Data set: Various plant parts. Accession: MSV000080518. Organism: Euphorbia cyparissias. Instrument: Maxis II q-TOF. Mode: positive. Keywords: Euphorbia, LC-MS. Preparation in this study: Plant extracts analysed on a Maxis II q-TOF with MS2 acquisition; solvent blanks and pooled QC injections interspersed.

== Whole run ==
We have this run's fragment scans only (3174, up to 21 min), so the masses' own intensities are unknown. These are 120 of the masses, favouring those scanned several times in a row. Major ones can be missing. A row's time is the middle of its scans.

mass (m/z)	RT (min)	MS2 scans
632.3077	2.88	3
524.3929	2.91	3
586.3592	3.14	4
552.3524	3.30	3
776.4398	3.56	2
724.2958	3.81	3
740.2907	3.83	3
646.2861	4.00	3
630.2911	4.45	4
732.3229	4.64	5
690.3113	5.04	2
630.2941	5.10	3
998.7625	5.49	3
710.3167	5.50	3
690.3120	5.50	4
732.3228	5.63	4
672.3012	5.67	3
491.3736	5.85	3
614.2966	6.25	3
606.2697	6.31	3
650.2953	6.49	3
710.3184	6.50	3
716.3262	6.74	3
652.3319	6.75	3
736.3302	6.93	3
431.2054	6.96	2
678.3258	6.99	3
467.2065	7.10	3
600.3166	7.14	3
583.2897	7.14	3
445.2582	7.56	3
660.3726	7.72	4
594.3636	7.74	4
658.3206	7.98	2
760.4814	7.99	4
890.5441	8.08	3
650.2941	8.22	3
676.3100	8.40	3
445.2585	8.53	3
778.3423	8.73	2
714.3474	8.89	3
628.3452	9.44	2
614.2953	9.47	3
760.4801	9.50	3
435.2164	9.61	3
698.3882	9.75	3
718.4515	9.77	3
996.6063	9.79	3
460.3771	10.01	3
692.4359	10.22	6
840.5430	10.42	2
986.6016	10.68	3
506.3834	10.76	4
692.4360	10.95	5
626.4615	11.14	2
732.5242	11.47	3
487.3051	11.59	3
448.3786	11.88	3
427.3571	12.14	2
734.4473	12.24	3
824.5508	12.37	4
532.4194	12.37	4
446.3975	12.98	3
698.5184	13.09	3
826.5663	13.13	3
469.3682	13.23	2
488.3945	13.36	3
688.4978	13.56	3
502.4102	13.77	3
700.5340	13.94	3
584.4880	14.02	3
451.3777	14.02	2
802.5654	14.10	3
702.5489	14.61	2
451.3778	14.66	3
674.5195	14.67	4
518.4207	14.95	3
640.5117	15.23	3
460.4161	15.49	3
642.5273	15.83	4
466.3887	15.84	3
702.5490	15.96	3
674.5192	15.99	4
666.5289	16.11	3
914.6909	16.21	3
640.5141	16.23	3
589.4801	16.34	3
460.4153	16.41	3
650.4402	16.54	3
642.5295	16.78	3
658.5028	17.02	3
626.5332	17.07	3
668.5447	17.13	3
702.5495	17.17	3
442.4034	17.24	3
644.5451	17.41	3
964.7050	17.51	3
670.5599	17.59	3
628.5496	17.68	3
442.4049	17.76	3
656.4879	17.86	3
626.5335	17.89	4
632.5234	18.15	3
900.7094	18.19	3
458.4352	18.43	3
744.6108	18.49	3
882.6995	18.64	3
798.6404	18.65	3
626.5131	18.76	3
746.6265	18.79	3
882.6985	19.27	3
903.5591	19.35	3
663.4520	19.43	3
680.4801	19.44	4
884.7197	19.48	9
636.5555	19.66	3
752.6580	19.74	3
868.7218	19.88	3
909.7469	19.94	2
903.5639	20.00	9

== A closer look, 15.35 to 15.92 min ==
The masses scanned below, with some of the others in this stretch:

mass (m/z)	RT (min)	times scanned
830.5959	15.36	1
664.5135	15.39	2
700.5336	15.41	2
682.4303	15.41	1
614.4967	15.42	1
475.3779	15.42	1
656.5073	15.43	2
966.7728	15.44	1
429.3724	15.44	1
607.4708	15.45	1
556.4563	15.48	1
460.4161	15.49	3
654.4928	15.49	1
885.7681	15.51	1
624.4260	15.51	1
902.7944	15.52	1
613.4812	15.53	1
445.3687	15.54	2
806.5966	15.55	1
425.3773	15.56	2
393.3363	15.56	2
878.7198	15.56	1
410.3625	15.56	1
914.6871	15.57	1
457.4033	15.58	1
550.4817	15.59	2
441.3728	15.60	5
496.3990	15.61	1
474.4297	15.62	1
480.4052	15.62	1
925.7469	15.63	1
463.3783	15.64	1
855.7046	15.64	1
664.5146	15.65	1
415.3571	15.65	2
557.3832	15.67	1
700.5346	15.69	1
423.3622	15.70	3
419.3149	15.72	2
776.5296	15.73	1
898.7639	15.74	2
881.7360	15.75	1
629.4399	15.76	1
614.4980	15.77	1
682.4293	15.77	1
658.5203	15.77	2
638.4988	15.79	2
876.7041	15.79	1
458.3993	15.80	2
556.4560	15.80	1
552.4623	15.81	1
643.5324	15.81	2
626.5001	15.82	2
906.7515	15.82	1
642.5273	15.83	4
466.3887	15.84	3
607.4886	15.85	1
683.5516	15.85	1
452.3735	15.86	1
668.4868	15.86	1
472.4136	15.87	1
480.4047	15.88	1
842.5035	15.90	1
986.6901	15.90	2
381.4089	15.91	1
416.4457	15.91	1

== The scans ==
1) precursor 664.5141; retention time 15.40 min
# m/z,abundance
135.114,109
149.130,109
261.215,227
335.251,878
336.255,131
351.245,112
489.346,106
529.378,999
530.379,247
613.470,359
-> Tentative composition C37H71NNaO7+. Another ion of the same compound would help confirm this. Confidence 0.82.
Fragment ions: m/z 335.251 C19H36NaO3+

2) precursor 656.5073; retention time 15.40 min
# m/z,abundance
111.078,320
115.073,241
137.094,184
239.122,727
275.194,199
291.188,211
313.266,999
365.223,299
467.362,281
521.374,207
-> Tentative composition C37H70NO8+. A better scan would help confirm this. Much of the strong signal is not assigned to this ion.

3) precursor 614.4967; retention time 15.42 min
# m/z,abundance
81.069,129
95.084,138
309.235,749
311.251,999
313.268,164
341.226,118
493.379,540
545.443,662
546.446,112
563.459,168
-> Composition C35H68NO7+; not identified further. A better scan would help confirm this. Much of the strong signal is not assigned to this ion.

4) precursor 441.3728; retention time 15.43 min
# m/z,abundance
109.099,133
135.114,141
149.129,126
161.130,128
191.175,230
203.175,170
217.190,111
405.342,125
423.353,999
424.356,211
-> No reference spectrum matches. Tentative formulas, best first: C25H49N2O4+, score 0.09.

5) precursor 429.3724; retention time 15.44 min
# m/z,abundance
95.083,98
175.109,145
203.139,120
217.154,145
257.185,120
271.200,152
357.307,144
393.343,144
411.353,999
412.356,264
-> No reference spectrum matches. Tentative formulas, best first: C24H49N2O4+, score 0.10.

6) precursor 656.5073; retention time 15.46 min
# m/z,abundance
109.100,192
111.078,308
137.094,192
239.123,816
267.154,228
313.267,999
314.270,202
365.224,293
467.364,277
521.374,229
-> Tentative composition C37H70NO8+. A better scan would help confirm this. Much of the strong signal is not assigned to this ion.

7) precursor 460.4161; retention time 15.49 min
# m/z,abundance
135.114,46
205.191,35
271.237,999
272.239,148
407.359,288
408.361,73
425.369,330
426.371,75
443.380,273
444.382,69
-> Likely formula C30H50O2 ([M+NH4]+, ion C30H54NO2+). Much of the strong signal is not assigned to this ion.

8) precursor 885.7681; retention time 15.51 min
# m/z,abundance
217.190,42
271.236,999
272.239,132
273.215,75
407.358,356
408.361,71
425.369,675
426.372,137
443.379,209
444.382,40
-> Comes out with scan 7, and the two masses fit one molecule, C30H50O2, as [M+NH4]+ there and [2M+H]+ here. That would make the ion C60H101O4+.

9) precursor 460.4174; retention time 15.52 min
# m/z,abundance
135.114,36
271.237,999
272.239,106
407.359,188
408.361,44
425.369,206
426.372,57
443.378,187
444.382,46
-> Likely formula C30H50O2 ([M+NH4]+, ion C30H54NO2+). Much of the strong signal is not assigned to this ion.

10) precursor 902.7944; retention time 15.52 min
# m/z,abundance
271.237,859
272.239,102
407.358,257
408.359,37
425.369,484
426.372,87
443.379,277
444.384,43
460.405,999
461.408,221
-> Comes out with scan 7, and the two masses fit one molecule, C30H50O2, as [M+NH4]+ there and [2M+NH4]+ here. The ion is then C60H104NO4+.

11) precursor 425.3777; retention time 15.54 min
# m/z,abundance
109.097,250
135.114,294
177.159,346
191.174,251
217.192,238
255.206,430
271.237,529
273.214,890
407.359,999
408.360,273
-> Composition C30H49O+; not identified further. Much of the strong signal is not assigned to this ion.

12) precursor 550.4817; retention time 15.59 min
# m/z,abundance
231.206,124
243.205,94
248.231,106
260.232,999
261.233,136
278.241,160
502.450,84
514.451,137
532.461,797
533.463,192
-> Composition C34H64NO4+; not identified further. A better scan would help confirm this. Much of the strong signal is not assigned to this ion.

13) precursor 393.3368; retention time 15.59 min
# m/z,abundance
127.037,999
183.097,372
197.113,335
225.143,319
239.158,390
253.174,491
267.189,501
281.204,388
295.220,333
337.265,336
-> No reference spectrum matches. No formula scored well.

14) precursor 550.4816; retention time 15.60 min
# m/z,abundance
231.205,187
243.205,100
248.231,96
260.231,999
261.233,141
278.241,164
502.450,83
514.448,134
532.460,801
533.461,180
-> Composition C34H64NO4+; not identified further. A better scan would help confirm this. Much of the strong signal is not assigned to this ion.

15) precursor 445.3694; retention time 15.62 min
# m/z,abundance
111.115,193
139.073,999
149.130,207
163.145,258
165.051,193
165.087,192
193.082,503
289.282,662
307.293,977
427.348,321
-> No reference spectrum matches. No formula scored well.

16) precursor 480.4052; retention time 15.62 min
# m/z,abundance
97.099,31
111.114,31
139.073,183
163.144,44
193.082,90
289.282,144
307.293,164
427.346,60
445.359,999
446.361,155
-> Composition C29H54NO4+; not identified further. Another ion of the same compound would help confirm this.

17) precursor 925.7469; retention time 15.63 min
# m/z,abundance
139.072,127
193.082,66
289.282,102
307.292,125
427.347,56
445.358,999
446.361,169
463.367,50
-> Composition C58H101O8+; not identified further. Another ion of the same compound would help confirm this. Much of the strong signal is not assigned to this ion.

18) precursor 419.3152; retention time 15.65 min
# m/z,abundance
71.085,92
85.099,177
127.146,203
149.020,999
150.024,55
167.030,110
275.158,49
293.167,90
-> Tentative composition C26H43O4+. A better scan would help confirm this. Much of the strong signal is not assigned to this ion.

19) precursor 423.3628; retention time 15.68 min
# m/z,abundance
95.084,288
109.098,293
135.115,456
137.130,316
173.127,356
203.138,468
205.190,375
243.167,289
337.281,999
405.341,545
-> Composition C30H47O+; not identified further.

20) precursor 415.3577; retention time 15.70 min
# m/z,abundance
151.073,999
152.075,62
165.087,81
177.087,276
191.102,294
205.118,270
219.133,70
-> Tentative composition C28H47O2+. A better scan would help confirm this. Much of the strong signal is not assigned to this ion.

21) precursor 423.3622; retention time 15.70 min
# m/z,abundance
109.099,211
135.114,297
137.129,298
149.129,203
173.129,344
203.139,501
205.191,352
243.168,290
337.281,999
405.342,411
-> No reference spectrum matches. Tentative formulas, best first: C25H47N2O3+, score 0.08.

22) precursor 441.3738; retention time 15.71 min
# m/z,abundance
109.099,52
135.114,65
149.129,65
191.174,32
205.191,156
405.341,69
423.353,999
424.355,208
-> Likely formula C30H48O2 ([M+H]+, ion C30H49O2+). Much of the strong signal is not assigned to this ion.

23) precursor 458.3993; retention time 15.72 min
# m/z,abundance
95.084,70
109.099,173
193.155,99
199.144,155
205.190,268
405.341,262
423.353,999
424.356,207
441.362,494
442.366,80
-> Composition C30H52NO2+; not identified further. A better scan would help confirm this.

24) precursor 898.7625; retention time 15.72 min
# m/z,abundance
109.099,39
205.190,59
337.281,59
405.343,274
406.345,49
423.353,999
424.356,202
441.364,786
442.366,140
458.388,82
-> Tentative composition C60H100NO4+. Another ion of the same compound would help confirm this. Confidence 0.67.

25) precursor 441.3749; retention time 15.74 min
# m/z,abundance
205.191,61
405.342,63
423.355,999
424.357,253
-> Tentative composition C30H49O2+. Much of the strong signal is not assigned to this ion.

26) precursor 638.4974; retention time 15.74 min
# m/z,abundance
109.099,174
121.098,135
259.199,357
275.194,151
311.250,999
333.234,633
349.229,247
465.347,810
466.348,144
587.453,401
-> Tentative composition C37H68NO7+. A better scan would help confirm this. Much of the strong signal is not assigned to this ion.

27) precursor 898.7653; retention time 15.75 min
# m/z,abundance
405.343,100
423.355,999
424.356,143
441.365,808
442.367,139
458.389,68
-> Tentative composition C60H100NO4+. Another ion of the same compound would help confirm this. Much of the strong signal is not assigned to this ion.

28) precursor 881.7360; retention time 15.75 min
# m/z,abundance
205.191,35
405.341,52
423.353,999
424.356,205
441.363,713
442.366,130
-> Tentative composition C60H97O4+. A better scan would help confirm this. Much of the strong signal is not assigned to this ion.

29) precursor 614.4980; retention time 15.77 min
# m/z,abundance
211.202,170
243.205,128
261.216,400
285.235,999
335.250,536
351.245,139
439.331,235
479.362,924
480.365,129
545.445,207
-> Tentative composition C35H68NO7+. A better scan would help confirm this. Much of the strong signal is not assigned to this ion.

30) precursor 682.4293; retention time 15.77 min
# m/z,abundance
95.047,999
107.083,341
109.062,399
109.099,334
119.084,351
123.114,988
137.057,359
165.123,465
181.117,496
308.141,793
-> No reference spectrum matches. Tentative formulas, best first: C38H61NNaO8+, score 0.09.

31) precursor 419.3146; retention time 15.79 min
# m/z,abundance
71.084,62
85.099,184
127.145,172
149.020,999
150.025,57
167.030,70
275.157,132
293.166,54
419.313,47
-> Composition C26H43O4+; not identified further. A better scan would help confirm this. Much of the strong signal is not assigned to this ion.

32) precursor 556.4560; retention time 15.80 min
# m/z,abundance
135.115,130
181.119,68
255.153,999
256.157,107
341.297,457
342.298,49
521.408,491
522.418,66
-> Tentative composition C32H62NO6+. A better scan would help confirm this. Much of the strong signal is not assigned to this ion.

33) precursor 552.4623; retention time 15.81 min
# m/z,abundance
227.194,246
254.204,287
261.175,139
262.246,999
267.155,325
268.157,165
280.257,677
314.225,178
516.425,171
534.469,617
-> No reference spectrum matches. No formula scored well.

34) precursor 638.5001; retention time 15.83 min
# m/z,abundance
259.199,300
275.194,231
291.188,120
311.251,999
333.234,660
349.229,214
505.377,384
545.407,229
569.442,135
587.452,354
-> Tentative composition C37H68NO7+. A better scan would help confirm this. Much of the strong signal is not assigned to this ion.

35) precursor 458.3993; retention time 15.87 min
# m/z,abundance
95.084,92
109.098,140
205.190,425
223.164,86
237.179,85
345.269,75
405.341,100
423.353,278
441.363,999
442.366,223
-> Likely formula C30H48O2 ([M+NH4]+, ion C30H52NO2+).

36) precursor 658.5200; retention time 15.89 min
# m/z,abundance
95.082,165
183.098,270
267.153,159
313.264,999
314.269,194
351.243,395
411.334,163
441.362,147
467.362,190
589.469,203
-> Tentative composition C37H72NO8+. A better scan would help confirm this. Much of the strong signal is not assigned to this ion.

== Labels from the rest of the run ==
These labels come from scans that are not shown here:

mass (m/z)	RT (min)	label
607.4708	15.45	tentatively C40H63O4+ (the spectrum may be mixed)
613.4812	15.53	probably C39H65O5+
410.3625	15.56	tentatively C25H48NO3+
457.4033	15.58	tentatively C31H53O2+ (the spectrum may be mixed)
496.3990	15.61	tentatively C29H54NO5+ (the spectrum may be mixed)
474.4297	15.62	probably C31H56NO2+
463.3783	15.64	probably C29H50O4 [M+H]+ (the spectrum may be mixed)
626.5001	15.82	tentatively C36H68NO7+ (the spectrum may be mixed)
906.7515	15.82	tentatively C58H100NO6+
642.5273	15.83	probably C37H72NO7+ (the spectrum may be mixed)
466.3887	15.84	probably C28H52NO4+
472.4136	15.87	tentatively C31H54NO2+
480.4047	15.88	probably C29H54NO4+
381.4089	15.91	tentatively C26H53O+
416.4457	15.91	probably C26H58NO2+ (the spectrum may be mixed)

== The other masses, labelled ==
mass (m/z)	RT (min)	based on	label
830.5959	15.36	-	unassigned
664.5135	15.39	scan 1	tentatively C37H71NNaO7+
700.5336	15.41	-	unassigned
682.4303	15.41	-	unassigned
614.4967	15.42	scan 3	probably C35H68NO7+ (the spectrum may be mixed)
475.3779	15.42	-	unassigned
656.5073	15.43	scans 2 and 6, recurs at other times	tentatively C37H70NO8+ (the spectrum may be mixed) (perhaps background, or a peak's tail)
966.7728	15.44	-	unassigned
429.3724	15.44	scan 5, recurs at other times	unassigned (perhaps background, or a peak's tail)
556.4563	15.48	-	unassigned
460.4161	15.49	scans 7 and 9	probably C30H50O2 [M+NH4]+ (the spectrum may be mixed)
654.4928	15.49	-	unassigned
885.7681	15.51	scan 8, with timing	probably [2M+H]+ of the molecule that gives 460.4161 (C30H50O2)
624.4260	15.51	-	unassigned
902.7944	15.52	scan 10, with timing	probably [2M+NH4]+ of the molecule that gives 460.4161 (C30H50O2)
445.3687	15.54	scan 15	unassigned
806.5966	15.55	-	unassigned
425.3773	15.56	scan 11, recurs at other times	probably C30H49O+ (the spectrum may be mixed) (perhaps background, or a peak's tail)
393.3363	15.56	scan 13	unassigned
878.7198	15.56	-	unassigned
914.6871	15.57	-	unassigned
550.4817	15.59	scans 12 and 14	probably C34H64NO4+ (the spectrum may be mixed)
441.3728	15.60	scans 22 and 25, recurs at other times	probably C30H48O2 [M+H]+ (the spectrum may be mixed) (perhaps background, or a peak's tail)
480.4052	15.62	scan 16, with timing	probably [M+NH4]+ of the molecule that gives 463.3783 (C29H50O4)
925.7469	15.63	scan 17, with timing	probably [2M+H]+ of the molecule that gives 463.3783 (C29H50O4)
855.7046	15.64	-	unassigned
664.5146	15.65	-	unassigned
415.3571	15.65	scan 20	tentatively C28H47O2+ (the spectrum may be mixed)
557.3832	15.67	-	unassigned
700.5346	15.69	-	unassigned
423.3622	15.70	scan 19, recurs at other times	probably C30H47O+ (perhaps background, or a peak's tail)
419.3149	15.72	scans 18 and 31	tentatively C26H43O4+ (the spectrum may be mixed)
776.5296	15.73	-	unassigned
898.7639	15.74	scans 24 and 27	tentatively C60H100NO4+
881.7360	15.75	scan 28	tentatively C60H97O4+ (the spectrum may be mixed)
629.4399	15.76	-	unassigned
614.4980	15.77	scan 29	tentatively C35H68NO7+ (the spectrum may be mixed)
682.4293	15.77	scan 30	unassigned
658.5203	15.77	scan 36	tentatively C37H72NO8+ (the spectrum may be mixed)
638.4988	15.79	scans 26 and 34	tentatively C37H68NO7+ (the spectrum may be mixed)
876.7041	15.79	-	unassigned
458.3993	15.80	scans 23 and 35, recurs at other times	probably C30H48O2 [M+NH4]+ (perhaps background, or a peak's tail)
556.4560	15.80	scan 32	tentatively C32H62NO6+ (the spectrum may be mixed)
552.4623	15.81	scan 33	unassigned
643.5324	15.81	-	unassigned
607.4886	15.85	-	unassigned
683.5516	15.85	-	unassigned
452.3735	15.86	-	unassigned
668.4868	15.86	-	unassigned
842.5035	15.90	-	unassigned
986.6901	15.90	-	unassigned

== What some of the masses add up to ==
- At 15.49 min, 3 masses probably come from one molecule, C30H50O2: 460.4161 [M+NH4]+, 885.7681 [2M+H]+ and 902.7944 [2M+NH4]+.
- At 15.64 min, 3 masses probably come from one molecule, C29H50O4: 463.3783 [M+H]+, 480.4052 [M+NH4]+ and 925.7469 [2M+H]+.